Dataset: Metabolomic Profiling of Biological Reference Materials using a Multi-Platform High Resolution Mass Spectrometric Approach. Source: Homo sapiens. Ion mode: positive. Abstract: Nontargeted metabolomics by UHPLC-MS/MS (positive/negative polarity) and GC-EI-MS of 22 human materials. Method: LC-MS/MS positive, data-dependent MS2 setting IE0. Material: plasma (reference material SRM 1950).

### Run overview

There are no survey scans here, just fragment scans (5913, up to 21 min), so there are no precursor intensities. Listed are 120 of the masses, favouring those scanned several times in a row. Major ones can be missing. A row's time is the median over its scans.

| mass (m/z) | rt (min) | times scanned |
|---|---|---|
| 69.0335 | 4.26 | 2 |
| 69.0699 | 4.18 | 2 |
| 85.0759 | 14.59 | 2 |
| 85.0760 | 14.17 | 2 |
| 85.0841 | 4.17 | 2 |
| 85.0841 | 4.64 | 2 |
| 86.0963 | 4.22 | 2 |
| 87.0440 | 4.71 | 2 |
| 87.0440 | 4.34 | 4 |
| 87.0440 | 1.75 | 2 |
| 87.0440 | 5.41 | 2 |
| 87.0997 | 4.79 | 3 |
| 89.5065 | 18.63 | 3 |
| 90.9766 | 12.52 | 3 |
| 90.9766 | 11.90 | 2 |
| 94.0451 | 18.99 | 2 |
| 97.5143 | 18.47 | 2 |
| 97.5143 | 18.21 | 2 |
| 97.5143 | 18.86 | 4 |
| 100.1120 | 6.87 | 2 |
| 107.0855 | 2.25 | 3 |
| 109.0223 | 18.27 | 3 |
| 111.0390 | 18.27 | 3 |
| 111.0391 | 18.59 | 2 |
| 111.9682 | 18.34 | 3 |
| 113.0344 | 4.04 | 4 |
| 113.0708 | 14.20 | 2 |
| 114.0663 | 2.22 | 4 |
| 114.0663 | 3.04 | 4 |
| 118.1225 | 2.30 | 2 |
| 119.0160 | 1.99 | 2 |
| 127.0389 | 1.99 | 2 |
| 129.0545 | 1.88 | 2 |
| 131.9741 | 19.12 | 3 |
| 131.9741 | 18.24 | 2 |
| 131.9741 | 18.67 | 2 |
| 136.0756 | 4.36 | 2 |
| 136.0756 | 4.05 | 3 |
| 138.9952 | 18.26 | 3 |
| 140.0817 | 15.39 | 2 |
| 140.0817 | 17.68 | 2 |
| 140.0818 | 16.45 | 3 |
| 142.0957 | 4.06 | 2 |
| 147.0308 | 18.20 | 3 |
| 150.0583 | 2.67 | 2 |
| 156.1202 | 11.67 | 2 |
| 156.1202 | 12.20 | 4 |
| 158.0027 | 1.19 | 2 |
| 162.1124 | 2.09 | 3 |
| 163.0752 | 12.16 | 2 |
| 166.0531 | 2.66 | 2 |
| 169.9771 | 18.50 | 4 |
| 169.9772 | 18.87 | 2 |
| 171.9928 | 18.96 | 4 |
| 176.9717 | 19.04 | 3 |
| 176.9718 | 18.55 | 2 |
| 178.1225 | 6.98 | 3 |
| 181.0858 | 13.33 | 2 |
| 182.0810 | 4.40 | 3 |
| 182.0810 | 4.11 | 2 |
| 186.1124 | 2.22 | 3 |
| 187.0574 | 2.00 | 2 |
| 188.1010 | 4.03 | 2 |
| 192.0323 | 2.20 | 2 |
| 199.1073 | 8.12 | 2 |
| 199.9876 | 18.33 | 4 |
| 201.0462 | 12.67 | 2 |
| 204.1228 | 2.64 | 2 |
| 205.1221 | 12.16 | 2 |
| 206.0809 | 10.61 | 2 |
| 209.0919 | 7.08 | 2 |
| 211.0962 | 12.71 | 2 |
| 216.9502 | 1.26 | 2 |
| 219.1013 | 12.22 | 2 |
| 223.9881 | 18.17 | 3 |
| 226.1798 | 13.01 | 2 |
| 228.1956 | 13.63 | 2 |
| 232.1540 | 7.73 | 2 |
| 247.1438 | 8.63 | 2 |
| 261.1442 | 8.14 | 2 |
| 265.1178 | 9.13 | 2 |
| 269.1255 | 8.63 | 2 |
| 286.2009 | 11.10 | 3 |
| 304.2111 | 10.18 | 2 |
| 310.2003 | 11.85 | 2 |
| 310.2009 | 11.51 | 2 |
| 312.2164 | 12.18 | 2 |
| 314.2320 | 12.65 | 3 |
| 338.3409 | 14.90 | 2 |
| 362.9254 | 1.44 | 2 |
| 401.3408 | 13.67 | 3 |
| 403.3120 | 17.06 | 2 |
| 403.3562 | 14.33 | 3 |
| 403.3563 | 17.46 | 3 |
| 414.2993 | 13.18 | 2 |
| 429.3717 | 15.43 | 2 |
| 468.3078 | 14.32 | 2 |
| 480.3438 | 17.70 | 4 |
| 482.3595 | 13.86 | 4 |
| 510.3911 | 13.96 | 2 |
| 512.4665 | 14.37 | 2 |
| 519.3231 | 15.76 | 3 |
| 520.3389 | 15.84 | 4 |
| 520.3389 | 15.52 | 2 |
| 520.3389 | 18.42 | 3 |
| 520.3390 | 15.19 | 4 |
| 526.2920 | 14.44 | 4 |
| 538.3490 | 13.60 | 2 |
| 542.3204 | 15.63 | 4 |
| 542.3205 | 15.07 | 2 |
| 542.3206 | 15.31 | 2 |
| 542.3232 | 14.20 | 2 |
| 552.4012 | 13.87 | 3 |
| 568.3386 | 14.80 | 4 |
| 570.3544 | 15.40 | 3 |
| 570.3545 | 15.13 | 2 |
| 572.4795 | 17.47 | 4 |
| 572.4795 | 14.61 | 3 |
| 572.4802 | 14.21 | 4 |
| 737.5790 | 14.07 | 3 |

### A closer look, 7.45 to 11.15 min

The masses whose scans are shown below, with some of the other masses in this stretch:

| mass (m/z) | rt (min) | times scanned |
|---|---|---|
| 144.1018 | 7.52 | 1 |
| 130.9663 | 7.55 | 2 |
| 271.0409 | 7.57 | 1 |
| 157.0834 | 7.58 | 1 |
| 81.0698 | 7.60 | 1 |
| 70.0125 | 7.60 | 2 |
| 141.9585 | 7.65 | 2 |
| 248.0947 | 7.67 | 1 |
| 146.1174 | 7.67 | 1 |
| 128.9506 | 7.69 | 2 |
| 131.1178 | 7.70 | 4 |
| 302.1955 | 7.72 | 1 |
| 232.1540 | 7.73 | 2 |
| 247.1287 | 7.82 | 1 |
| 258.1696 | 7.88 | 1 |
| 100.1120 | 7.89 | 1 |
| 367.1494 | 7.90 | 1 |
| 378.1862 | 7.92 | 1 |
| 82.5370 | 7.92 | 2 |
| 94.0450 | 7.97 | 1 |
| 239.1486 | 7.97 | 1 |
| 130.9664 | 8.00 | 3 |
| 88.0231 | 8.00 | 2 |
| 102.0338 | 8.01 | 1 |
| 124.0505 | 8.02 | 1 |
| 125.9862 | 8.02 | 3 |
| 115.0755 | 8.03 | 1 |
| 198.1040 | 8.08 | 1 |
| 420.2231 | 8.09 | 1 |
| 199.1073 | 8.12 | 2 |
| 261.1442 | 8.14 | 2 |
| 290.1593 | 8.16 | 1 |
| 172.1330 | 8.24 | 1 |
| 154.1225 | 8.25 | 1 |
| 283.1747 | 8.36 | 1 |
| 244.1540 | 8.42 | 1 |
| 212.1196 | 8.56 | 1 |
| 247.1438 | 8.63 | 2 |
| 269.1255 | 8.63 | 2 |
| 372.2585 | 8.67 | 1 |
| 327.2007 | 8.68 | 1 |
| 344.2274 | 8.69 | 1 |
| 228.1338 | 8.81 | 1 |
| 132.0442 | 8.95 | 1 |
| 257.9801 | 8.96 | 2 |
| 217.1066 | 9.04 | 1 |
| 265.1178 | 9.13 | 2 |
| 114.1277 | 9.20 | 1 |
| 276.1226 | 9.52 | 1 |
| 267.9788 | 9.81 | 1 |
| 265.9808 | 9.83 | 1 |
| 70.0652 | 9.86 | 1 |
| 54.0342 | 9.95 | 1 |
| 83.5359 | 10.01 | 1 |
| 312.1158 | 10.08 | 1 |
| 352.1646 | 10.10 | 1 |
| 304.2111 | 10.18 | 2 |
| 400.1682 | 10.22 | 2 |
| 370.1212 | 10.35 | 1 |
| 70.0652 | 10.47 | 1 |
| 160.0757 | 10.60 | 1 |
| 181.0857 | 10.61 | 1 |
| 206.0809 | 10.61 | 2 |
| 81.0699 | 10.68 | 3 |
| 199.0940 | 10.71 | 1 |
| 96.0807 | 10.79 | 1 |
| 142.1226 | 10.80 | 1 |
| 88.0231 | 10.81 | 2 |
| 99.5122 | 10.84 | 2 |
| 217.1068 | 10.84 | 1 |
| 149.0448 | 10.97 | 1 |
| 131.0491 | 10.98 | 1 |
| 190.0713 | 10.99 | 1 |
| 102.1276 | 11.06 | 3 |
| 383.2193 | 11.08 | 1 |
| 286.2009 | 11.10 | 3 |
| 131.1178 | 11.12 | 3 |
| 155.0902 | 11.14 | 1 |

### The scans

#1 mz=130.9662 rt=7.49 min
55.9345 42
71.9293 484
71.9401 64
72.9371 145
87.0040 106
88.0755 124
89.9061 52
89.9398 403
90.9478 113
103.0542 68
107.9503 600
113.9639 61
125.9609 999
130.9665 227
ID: Likely inorganic or metal-containing ion. (p = 0.80)

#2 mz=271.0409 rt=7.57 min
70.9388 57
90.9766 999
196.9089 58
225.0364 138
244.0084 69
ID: Likely inorganic or metal-containing ion. (p = 0.65)

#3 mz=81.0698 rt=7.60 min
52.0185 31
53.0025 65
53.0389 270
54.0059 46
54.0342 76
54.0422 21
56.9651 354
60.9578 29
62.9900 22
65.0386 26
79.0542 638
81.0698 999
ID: Tentative composition C6H9+. The call may need more than this one scan.

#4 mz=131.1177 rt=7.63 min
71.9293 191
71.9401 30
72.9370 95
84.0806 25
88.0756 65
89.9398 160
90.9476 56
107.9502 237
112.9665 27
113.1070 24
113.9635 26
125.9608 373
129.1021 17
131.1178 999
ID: Ion formula C6H15N2O+; adduct and structure open.

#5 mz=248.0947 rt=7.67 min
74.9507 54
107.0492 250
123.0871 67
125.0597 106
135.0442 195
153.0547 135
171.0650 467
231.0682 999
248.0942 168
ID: Tentative composition C10H18NO4S+. (p = 0.86).
Peak formulas, by exact mass:
248.0942: C10H18NO4S+ precursor
231.0682: C10H15O4S+ (loss of NH3)
171.0650: C8H11O4+ (loss of C2H7NS)
153.0547: C8H9O3+
135.0442: C8H7O2+
125.0597: C7H9O2+ (loss of C3H9NO2S)
107.0492: C7H7O+

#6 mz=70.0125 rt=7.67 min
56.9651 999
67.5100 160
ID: Likely inorganic or metal-containing ion. A better scan would help confirm this. (p = 0.78)

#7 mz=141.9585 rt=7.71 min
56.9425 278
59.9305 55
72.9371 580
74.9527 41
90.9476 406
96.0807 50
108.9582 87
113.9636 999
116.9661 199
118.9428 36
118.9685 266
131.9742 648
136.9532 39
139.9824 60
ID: Likely inorganic or metal-containing ion. (p = 0.80)

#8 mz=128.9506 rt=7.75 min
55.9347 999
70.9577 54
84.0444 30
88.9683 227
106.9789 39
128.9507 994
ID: Likely inorganic or metal-containing ion. (p = 0.80)

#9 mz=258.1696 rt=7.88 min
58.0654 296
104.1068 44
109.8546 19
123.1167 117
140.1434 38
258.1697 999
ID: Likely formula C13H23NO4 ([M+H]+, ion C13H24NO4+). (p = 0.83).
Peak formulas, by exact mass:
258.1697: C13H24NO4+ precursor
140.1434: C9H18N+ (loss of C4H6O4)
123.1167: C9H15+ (loss of C4H9NO4)
104.1068: C5H14NO+ (loss of C8H10O3)
58.0654: C3H8N+
Ranked candidates for C13H23NO4 [M+H]+:
4-oxo-4-(2,2,6,6-tetramethylpiperidin-4-yl)oxybutanoic acid, CC1(C)CC(OC(=O)CCC(=O)O)CC(C)(C)N1, p=0.22
COC(=O)CC(=O)OC1CC(C)(C)NC(C)(C)C1, p=0.07
none of these, p=0.71

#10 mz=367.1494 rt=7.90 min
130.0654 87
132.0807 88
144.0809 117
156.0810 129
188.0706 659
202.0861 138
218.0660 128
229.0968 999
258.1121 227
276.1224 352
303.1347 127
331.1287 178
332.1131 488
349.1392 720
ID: [M+H]+ of C17H22N2O7; probably 1-beta-D-Glucopyranosyl-L-tryptophan, NC(Cc1cn(C2OC(CO)C(O)C(O)C2O)c2ccccc12)C(=O)O or a near isomer. (p = 0.85).
Peak formulas, by exact mass:
349.1392: C17H21N2O6+ (loss of H2O)
332.1131: C17H18NO6+ (loss of H2O + NH3)
331.1287: C17H19N2O5+ (loss of 2 H2O)
303.1347: C16H19N2O4+ (loss of CH2O2 + H2O)
276.1224: C15H18NO4+ (loss of C2H5NO3)
258.1121: C15H16NO3+ (loss of C2H7NO4)
229.0968: C13H13N2O2+ (loss of C4H10O5)
218.0660: C8H12NO6+ (loss of C9H11NO)
202.0861: C12H12NO2+ (loss of C5H11NO5)
188.0706: C11H10NO2+ (loss of C6H13NO5)
156.0810: C11H10N+
144.0809: C10H10N+
132.0807: C9H10N+
130.0654: C9H8N+

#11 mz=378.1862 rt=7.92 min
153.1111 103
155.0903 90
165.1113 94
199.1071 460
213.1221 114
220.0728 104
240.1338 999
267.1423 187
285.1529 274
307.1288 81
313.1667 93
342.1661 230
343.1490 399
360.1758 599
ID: Neutral losses: H2O to 360.1758, H2O + NH3 to 343.1490, 2 H2O to 342.1661. Formula candidates: C15H28N3O8+, score 0.81. The first would be C15H27N3O8 as [M+H]+. Assuming C15H28N3O8+: fragment formulas: 360.1758 C15H26N3O7+, 343.1490 C15H23N2O7+, 342.1661 C15H24N3O6+, 307.1288 C15H19N2O5+, 240.1338 C11H18N3O3+, 199.1071 C9H15N2O3+, 165.1113 C7H17O4+.

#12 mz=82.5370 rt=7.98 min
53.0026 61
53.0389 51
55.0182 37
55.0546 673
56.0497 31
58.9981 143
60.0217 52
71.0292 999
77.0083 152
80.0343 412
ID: Not annotated.

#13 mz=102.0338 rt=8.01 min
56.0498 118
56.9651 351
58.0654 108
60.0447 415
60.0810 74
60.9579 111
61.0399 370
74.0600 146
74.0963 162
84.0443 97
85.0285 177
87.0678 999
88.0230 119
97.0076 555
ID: Not annotated.

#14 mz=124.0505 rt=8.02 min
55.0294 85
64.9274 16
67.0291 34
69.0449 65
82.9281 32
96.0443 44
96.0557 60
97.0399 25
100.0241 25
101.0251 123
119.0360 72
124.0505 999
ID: Ion formula C5H6N3O+; adduct and structure open.

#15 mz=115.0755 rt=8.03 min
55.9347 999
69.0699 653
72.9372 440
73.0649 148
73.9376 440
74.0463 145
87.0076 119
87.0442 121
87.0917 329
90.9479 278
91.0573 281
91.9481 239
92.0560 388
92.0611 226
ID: Likely formula C6H10O2 ([M+H]+, ion C6H11O2+). Some main peaks are unassigned, so the spectrum may be mixed.

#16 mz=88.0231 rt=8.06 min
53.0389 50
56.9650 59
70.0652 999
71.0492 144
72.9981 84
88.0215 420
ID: Not annotated.

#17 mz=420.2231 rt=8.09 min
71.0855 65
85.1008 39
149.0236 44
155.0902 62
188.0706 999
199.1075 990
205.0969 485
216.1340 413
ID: Fragments with one fitting formula: 71.0855 C5H11+.

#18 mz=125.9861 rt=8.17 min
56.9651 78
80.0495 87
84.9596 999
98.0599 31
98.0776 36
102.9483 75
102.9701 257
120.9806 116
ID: Likely calcium adduct ion: CaC3H4NO2+. (p = 0.65)

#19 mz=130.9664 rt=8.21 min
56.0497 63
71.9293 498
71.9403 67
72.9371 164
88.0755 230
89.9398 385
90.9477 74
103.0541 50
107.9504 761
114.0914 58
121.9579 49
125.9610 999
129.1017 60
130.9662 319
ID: Likely inorganic or metal-containing ion. (p = 0.80)

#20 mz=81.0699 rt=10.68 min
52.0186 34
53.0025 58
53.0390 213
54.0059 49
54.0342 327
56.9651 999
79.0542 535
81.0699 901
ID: Ion formula C6H9+; adduct and structure open. Possibly formed in the source.

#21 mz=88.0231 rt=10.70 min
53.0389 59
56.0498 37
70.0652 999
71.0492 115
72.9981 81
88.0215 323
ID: Unknown.

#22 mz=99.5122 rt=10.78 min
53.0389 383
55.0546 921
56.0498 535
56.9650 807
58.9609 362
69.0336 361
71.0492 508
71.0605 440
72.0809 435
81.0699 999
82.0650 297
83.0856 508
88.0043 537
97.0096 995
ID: No confident match or formula.

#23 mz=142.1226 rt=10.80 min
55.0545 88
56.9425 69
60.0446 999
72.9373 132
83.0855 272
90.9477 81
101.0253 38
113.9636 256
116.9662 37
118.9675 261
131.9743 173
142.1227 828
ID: Likely formula C8H15NO ([M+H]+, ion C8H16NO+). (p = 0.86).
Peak formulas, by exact mass:
142.1227: C8H16NO+ precursor
83.0855: C6H11+ (loss of C2H5NO)
60.0446: C2H6NO+ (loss of C6H10)
55.0545: C4H7+ (loss of C4H9NO)
Ranked candidates for C8H15NO [M+H]+:
N-Cyclohexylacetamide, CC(=O)NC1CCCCC1, p=0.49
none of these, p=0.51

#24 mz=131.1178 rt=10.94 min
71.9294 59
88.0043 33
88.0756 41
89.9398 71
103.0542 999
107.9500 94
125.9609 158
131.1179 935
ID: Ion formula C6H15N2O+; adduct and structure open. A better scan would help confirm this.

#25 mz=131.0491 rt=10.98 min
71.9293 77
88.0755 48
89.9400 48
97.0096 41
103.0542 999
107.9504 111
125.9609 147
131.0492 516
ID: Putatively Cinnamic acid (C9H8O2, [M+H-H2O]+): O=C(O)C=Cc1ccccc1. Class: Phenylpropanoids and polyketides > Cinnamic acids and derivatives.
Peak formulas, by exact mass:
131.0492: C9H7O+ precursor
103.0542: C8H7+ (loss of CO)

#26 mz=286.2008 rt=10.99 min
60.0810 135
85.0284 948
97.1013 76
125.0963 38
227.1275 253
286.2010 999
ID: Ion formula C15H28NO4+; adduct and structure open. (p = 1.00). Likely class: Fatty Acyls.
Peak formulas, by exact mass:
286.2010: C15H28NO4+ precursor
227.1275: C12H19O4+ (loss of C3H9N)
125.0963: C8H13O+ (loss of C7H15NO3)
97.1013: C7H13+ (loss of C8H15NO4)
85.0284: C4H5O2+
60.0810: C3H10N+

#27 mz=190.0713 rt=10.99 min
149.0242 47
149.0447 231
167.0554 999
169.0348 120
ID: Likely siloxane background ion. (p = 0.95)

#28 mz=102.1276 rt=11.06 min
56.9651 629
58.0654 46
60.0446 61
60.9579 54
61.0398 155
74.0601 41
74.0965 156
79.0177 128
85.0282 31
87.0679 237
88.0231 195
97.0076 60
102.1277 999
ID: Tentative composition C6H16N+.

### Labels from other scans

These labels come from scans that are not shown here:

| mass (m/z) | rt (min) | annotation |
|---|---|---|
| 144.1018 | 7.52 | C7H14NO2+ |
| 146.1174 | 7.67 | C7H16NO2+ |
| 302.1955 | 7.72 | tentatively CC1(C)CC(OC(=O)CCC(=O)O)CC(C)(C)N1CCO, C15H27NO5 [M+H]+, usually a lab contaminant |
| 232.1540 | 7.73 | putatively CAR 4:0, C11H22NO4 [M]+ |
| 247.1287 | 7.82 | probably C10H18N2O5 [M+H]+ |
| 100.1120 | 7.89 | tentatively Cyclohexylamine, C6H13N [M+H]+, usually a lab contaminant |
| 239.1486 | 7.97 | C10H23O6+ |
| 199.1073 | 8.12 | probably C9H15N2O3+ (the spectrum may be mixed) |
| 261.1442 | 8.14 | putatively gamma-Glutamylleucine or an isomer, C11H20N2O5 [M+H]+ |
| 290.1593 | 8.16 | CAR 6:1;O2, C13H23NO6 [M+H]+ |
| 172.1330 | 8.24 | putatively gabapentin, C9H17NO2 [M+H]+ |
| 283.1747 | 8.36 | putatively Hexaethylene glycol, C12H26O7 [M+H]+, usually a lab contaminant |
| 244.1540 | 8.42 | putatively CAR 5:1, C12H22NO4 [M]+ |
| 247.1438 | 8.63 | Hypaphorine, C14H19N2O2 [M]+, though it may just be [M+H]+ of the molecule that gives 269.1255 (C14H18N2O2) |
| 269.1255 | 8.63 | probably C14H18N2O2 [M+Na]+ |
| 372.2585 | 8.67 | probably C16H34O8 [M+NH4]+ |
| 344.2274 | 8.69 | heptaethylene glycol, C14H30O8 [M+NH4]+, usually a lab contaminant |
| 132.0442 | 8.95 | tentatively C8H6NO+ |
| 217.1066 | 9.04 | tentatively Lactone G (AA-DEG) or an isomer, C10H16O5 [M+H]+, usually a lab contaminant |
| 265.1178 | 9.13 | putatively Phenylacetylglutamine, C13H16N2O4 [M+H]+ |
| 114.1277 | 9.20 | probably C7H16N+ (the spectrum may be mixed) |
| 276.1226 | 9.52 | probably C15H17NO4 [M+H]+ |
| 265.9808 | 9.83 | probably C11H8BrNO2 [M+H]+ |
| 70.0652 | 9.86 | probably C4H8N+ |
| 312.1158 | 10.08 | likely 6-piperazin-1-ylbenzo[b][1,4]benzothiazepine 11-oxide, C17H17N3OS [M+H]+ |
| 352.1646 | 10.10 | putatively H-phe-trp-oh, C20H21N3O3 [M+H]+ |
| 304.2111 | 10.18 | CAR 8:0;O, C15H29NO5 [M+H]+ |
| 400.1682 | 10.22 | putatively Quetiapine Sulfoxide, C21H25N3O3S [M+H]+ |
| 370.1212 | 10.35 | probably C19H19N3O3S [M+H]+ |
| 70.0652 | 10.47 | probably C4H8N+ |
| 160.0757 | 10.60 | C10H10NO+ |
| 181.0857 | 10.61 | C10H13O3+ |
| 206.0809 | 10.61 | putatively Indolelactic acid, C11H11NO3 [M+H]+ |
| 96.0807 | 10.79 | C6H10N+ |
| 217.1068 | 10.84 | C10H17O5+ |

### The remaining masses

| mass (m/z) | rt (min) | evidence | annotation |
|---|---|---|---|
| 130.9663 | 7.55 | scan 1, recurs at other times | probably an inorganic or metal-containing ion (perhaps background, or a peak's tail) |
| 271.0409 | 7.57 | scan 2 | probably an inorganic or metal-containing ion |
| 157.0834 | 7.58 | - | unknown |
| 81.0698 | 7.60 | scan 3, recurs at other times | tentatively C6H9+ (perhaps background, or a peak's tail) |
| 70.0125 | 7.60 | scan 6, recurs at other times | probably an inorganic or metal-containing ion (perhaps background, or a peak's tail) |
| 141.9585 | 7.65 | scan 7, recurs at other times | probably an inorganic or metal-containing ion (perhaps background, or a peak's tail) |
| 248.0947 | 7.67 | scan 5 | tentatively C10H18NO4S+ |
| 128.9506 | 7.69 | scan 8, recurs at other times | probably an inorganic or metal-containing ion (perhaps background, or a peak's tail) |
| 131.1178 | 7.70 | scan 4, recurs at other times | probably C6H15N2O+ (perhaps background, or a peak's tail) |
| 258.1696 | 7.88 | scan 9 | probably C13H23NO4 [M+H]+ |
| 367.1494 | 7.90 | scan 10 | likely 1-beta-D-Glucopyranosyl-L-tryptophan or an isomer, C17H22N2O7 [M+H]+ |
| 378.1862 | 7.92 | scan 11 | unknown |
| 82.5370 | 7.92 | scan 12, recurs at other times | unknown (perhaps background, or a peak's tail) |
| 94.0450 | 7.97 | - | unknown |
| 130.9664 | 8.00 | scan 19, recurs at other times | probably an inorganic or metal-containing ion (perhaps background, or a peak's tail) |
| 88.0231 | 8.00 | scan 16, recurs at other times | unknown (perhaps background, or a peak's tail) |
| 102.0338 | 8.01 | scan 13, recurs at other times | unknown (perhaps background, or a peak's tail) |
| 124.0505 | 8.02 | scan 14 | probably C5H6N3O+ |
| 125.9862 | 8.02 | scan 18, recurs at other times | probably a calcium adduct ion (perhaps background, or a peak's tail) |
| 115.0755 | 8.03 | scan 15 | probably C6H10O2 [M+H]+ (the spectrum may be mixed) |
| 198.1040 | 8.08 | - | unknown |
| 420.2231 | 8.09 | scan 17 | unknown |
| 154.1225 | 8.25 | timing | probably [M+H-H2O]+ of the molecule that gives 172.1330 (putatively gabapentin) |
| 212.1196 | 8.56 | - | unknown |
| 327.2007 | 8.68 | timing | probably [M+H]+ of the molecule that gives 344.2274 (heptaethylene glycol), usually a lab contaminant |
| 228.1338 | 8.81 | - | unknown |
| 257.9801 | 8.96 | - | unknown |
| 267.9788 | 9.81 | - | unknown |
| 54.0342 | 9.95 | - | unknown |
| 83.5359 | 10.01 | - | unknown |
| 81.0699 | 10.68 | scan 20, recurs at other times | probably C6H9+ (perhaps background, or a peak's tail) |
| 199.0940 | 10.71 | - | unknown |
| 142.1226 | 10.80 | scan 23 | probably C8H15NO [M+H]+ |
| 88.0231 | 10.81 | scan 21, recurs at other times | unknown (perhaps background, or a peak's tail) |
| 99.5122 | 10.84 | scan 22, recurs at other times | unknown (perhaps background, or a peak's tail) |
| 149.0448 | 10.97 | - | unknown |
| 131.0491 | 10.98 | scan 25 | putatively Cinnamic acid, C9H8O2 [M+H-H2O]+ |
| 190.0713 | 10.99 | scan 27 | probably a siloxane background ion |
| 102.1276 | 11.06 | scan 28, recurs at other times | tentatively C6H16N+ (perhaps background, or a peak's tail) |
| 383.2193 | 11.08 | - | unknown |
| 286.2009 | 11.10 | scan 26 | C15H28NO4+ |
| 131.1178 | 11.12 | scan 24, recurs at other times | probably C6H15N2O+ (perhaps background, or a peak's tail) |
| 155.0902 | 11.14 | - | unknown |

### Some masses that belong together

- At 8.24 min, 2 masses probably come from one molecule, putatively gabapentin (C9H17NO2): 172.1330 [M+H]+ and 154.1225 [M+H-H2O]+.
- At 8.69 min, 2 masses probably come from one molecule, heptaethylene glycol (C14H30O8), usually a lab contaminant: 344.2274 [M+NH4]+ and 327.2007 [M+H]+.